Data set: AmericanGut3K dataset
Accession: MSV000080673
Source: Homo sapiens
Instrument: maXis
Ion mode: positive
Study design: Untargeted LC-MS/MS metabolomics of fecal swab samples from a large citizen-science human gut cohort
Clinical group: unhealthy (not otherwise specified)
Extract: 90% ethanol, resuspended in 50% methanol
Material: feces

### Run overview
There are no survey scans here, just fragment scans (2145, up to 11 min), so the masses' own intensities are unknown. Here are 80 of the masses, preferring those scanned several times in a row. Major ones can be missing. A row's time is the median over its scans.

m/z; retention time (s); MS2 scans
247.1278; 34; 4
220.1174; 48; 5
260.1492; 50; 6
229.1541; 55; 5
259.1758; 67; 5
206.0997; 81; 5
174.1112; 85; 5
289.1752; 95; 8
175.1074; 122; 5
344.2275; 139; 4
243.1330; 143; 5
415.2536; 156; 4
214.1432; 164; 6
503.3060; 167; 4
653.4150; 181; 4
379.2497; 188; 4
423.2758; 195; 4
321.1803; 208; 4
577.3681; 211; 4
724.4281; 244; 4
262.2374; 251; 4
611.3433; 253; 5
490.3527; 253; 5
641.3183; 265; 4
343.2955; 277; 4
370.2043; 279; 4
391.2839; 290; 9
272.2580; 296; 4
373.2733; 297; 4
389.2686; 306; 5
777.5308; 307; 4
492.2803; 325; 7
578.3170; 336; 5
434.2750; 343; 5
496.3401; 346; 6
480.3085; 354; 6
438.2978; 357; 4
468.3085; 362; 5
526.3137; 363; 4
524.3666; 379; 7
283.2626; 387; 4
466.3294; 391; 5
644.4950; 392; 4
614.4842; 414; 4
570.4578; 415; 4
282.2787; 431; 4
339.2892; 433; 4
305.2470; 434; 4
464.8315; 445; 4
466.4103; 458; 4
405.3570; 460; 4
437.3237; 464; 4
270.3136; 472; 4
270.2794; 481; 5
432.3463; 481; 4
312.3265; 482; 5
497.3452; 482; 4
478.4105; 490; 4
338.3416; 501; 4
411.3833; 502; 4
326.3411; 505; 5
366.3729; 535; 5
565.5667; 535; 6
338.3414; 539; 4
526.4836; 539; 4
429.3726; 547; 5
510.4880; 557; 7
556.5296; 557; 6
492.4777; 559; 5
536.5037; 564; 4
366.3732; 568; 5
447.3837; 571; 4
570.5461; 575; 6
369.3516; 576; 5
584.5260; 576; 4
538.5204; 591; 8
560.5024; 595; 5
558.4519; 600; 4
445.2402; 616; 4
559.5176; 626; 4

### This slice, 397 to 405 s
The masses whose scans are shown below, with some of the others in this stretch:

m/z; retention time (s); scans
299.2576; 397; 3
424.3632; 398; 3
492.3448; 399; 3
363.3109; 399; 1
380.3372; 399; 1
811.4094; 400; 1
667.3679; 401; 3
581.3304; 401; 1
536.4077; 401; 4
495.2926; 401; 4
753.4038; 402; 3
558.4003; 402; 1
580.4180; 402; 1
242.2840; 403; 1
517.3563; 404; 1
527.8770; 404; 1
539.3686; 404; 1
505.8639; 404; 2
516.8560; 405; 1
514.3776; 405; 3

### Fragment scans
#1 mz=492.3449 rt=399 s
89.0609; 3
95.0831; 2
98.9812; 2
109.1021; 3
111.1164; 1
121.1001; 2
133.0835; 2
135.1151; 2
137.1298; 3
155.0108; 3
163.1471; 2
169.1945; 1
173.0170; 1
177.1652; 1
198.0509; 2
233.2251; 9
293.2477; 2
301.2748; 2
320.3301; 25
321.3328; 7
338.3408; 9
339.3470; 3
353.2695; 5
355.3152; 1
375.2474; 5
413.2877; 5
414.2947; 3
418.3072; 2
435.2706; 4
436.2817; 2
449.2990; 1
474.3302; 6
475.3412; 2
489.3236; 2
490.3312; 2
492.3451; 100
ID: Probably LPE O-20:2, C25H50NO6P, as [M+H]+.
Peaks:
111.1164 = C8H15+
121.1001 = C9H13+
135.1151 = C10H15+
163.1471 = C12H19+
169.1945 = C12H25+
198.0509 = C5H13NO5P+
233.2251 = C17H29+
293.2477 = C19H33O2+
320.3301 = C22H42N+ (C3H9O6P lost)
338.3408 = C22H44NO+ (C3H7O5P lost)
353.2695 = C24H35NO+•
414.2947 = C19H45NO6P+ (C6H6 lost)
418.3072 = C22H45NO4P+ (C3H6O2 lost)
436.2817 = C21H43NO6P+ (C4H8 lost)
449.2990 = C23H46O6P+ (C2H5N lost)
474.3302 = C25H49NO5P+ (H2O lost)
492.3451 = precursor

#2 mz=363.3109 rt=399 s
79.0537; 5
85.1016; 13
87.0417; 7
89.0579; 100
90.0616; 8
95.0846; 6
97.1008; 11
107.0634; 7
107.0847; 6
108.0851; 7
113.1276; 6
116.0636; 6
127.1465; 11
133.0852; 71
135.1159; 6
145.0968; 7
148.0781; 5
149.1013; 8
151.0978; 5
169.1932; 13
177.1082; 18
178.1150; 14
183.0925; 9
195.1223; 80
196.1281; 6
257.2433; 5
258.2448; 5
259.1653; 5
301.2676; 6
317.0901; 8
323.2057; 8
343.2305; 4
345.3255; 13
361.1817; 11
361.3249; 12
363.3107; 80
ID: Likely formula C20H42O5 ([M+H]+, ion C20H43O5+). This scan alone may not settle the call.
Peaks:
79.0537 = C6H7+
85.1016 = C6H13+
95.0846 = C7H11+
97.1008 = C7H13+
107.0847 = C8H11+
127.1465 = C9H19+
135.1159 = C10H15+
169.1932 = C12H25+ (C8H18O5 lost)
195.1223 = C8H19O5+ (C12H24 lost)
363.3107 = precursor

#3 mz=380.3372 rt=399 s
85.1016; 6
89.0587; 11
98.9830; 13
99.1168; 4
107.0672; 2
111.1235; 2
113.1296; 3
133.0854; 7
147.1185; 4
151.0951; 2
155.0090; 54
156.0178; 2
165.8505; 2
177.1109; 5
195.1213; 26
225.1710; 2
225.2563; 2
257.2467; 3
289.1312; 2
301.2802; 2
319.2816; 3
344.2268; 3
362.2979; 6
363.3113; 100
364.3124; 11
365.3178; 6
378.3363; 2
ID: Comes out with scan 2, and together they fit one molecule, C20H42O5, as [M+H]+ there and [M+NH4]+ here. That would make the ion C20H46NO5+.

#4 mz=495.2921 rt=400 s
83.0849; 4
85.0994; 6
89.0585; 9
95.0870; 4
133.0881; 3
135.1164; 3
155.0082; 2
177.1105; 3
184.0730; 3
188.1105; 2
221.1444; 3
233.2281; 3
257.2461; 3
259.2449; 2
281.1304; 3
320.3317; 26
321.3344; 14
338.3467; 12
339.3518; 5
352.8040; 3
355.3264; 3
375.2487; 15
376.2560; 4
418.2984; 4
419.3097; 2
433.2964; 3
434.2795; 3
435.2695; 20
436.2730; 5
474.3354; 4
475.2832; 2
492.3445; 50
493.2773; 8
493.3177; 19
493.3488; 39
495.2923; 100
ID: Likely formula C25H44O8 ([M+Na]+, ion C25H44NaO8+).

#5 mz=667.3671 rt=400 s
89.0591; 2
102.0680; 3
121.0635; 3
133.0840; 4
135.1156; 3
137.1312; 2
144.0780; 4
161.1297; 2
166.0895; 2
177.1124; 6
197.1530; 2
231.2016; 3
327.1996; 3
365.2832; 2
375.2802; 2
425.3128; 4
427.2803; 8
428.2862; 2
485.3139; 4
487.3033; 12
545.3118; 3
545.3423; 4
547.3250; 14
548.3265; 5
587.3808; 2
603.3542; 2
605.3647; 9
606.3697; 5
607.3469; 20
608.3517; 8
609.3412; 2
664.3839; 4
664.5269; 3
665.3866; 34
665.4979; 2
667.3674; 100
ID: Losses from the precursor: C6H12O6 to 487.3033. Low-mass fragments fit 137.1312 C10H17+, 135.1156 C10H15+, 89.0591 C4H9O2+. No formula scored well. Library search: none.

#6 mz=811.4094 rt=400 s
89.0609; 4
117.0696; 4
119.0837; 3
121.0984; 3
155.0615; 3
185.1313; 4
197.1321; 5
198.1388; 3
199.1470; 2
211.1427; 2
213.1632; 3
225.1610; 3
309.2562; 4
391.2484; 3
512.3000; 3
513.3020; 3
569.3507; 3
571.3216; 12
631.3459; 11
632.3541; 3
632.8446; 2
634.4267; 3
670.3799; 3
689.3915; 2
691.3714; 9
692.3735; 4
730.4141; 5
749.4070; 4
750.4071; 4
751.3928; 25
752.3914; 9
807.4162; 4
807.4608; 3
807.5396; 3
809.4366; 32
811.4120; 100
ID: Best ion formula, uncertain: C41H63O16+.

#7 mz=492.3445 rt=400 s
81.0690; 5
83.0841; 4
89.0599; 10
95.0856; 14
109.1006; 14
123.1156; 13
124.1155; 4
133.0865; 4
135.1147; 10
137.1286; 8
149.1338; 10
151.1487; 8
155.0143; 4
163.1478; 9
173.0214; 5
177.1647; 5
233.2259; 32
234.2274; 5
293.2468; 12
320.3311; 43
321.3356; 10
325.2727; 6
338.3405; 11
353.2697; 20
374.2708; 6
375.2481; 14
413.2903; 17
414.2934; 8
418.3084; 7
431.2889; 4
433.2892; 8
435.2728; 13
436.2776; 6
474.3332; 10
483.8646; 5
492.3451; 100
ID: Best ion formula, uncertain: C25H51NO6P+.
Peaks:
81.0690 = C6H9+
83.0841 = C6H11+
95.0856 = C7H11+
109.1006 = C8H13+
123.1156 = C9H15+
163.1478 = C12H19+
233.2259 = C17H29+
293.2468 = C19H33O2+
320.3311 = C22H42N+ (C3H9O6P lost)
325.2727 = C20H37O3+ (C5H14NO3P lost)
338.3405 = C22H44NO+ (C3H7O5P lost)
353.2697 = C24H35NO+•
414.2934 = C19H45NO6P+ (C6H6 lost)
418.3084 = C22H45NO4P+ (C3H6O2 lost)
431.2889 = C23H44O5P+ (C2H7NO lost)
474.3332 = C25H49NO5P+ (H2O lost)
492.3451 = precursor

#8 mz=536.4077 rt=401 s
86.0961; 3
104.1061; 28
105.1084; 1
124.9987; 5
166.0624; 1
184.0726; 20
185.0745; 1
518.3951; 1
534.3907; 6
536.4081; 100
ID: A weak lead: LPC O-20:1, C28H58NO6P, [M+H]+.
Peaks:
86.0961 = C5H12N+
104.1061 = C5H14NO+
124.9987 = C2H6O4P+
166.0624 = C5H13NO3P+
184.0726 = C5H15NO4P+
536.4081 = precursor

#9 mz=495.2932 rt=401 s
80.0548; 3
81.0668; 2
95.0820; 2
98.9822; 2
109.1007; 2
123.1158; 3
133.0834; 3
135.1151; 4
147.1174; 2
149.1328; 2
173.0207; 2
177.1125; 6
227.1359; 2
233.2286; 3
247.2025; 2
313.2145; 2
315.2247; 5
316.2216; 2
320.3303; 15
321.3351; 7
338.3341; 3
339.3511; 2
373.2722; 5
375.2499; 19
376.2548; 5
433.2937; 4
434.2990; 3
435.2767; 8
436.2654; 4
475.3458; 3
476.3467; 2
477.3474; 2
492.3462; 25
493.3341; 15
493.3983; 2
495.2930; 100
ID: Best ion formula, uncertain: C25H44NaO8+. This scan alone may not settle the call.

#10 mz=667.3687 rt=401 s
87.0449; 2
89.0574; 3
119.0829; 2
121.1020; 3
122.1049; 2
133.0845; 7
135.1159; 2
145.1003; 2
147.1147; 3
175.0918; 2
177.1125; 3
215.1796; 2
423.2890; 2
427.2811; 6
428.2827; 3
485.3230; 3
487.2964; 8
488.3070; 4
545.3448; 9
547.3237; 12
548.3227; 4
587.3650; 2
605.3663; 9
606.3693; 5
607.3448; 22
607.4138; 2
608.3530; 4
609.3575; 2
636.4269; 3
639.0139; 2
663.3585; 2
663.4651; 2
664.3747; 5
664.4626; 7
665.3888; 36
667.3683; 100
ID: Losses from the precursor: C2H4O2 to 607.3448. Low-mass fragments fit 135.1159 C10H15+. No formula scored well. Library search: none.

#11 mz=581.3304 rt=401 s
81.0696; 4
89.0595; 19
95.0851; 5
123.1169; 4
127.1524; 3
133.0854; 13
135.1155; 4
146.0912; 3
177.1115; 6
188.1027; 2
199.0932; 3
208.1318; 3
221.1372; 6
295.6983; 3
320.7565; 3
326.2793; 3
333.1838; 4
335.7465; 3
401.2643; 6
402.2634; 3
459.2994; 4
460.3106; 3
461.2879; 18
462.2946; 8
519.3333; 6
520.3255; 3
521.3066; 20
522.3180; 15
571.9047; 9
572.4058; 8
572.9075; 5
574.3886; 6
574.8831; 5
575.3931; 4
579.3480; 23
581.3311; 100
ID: Best ion formula, uncertain: C31H49O10+. This scan alone may not settle the call.
Peaks:
81.0696 = C6H9+
89.0595 = C4H9O2+
95.0851 = C7H11+
123.1169 = C9H15+
133.0854 = C6H13O3+
135.1155 = C10H15+
177.1115 = C8H17O4+
221.1372 = C10H21O5+
401.2643 = C25H37O4+ (C6H12O6 lost)
461.2879 = C27H41O6+ (C4H8O4 lost)
462.2946 = C27H42O6+•
521.3066 = C29H45O8+ (C2H4O2 lost)
522.3180 = C29H46O8+•
581.3311 = precursor

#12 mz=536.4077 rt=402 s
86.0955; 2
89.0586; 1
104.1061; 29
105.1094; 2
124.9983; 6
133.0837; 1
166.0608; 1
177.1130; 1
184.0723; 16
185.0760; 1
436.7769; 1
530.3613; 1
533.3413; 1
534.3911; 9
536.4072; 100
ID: A weak lead: LPC O-20:1, C28H58NO6P, [M+H]+.
Peaks:
86.0955 = C5H12N+
104.1061 = C5H14NO+
124.9983 = C2H6O4P+
184.0723 = C5H15NO4P+
536.4072 = precursor

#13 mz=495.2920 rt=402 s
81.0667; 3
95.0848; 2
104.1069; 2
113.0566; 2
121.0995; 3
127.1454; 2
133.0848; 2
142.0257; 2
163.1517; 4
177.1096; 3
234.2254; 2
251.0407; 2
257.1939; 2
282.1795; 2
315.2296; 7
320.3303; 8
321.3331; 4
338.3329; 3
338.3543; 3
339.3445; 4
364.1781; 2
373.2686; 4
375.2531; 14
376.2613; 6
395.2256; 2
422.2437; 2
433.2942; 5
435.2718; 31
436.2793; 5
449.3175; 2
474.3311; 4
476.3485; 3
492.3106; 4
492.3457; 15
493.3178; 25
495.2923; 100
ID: Best ion formula, uncertain: C25H44NaO8+. This scan alone may not settle the call.

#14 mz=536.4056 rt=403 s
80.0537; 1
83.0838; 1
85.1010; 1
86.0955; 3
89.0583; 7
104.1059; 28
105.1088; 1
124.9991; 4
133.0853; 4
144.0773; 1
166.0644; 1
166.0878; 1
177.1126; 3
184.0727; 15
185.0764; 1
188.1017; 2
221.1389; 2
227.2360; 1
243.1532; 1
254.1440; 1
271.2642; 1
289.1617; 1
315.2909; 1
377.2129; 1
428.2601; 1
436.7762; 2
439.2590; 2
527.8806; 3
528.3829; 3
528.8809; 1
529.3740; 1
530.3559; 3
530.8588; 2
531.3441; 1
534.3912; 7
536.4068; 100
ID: Probably LPC O-20:1, C28H58NO6P, as [M+H]+.
Peaks:
86.0955 = C5H12N+
104.1059 = C5H14NO+
124.9991 = C2H6O4P+
184.0727 = C5H15NO4P+
536.4068 = precursor

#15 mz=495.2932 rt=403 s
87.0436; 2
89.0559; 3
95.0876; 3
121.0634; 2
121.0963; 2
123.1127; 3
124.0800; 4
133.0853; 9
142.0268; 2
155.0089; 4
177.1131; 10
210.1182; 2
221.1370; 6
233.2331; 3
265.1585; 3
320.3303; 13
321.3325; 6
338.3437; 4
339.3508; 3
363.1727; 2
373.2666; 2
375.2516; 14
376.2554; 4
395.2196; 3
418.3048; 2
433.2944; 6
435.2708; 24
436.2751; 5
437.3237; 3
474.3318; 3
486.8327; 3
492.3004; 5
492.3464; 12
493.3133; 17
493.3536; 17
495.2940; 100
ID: Losses from the precursor: C2H4O2 to 435.2708. Low-mass fragments fit 121.0963 C4H13N2O2+, 87.0436 C4H7O2+. No formula scored well. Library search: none.

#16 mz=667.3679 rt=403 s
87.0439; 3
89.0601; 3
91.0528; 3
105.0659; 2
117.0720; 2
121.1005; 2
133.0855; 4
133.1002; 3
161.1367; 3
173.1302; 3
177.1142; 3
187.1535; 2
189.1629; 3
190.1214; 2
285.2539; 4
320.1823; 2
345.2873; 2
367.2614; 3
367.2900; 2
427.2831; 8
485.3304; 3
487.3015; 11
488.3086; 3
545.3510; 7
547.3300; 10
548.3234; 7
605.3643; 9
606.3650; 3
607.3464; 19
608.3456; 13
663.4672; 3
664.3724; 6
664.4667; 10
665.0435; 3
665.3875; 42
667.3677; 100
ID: Losses from the precursor: C2H4O2 to 607.3464, C6H12O6 to 487.3015. Low-mass fragments fit 133.1002 C10H13+, 133.0855 C6H13O3+, 121.1005 C9H13+, 89.0601 C4H9O2+, 87.0439 C4H7O2+. No formula scored well. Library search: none.

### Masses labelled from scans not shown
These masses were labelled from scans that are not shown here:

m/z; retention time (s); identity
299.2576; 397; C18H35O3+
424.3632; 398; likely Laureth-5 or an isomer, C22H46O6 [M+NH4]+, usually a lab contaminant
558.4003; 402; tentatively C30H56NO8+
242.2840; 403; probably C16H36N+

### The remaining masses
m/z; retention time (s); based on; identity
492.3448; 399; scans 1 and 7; likely LPE O-20:2, C25H50NO6P [M+H]+
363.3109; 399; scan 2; probably C20H42O5 [M+H]+
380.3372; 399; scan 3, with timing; probably [M+NH4]+ of the molecule that gives 363.3109 (C20H42O5)
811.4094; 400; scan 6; tentatively C41H63O16+
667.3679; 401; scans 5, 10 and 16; unknown
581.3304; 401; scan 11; tentatively C31H49O10+
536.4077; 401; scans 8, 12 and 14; likely LPC O-20:1, C28H58NO6P [M+H]+
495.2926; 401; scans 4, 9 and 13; probably C25H44O8 [M+Na]+
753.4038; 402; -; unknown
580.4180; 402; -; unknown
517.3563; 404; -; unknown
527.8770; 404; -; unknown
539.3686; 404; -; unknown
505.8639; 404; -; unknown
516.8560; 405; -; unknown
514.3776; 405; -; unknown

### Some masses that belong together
- At 399 s, 2 masses probably come from one molecule, C20H42O5: 363.3109 [M+H]+ and 380.3372 [M+NH4]+.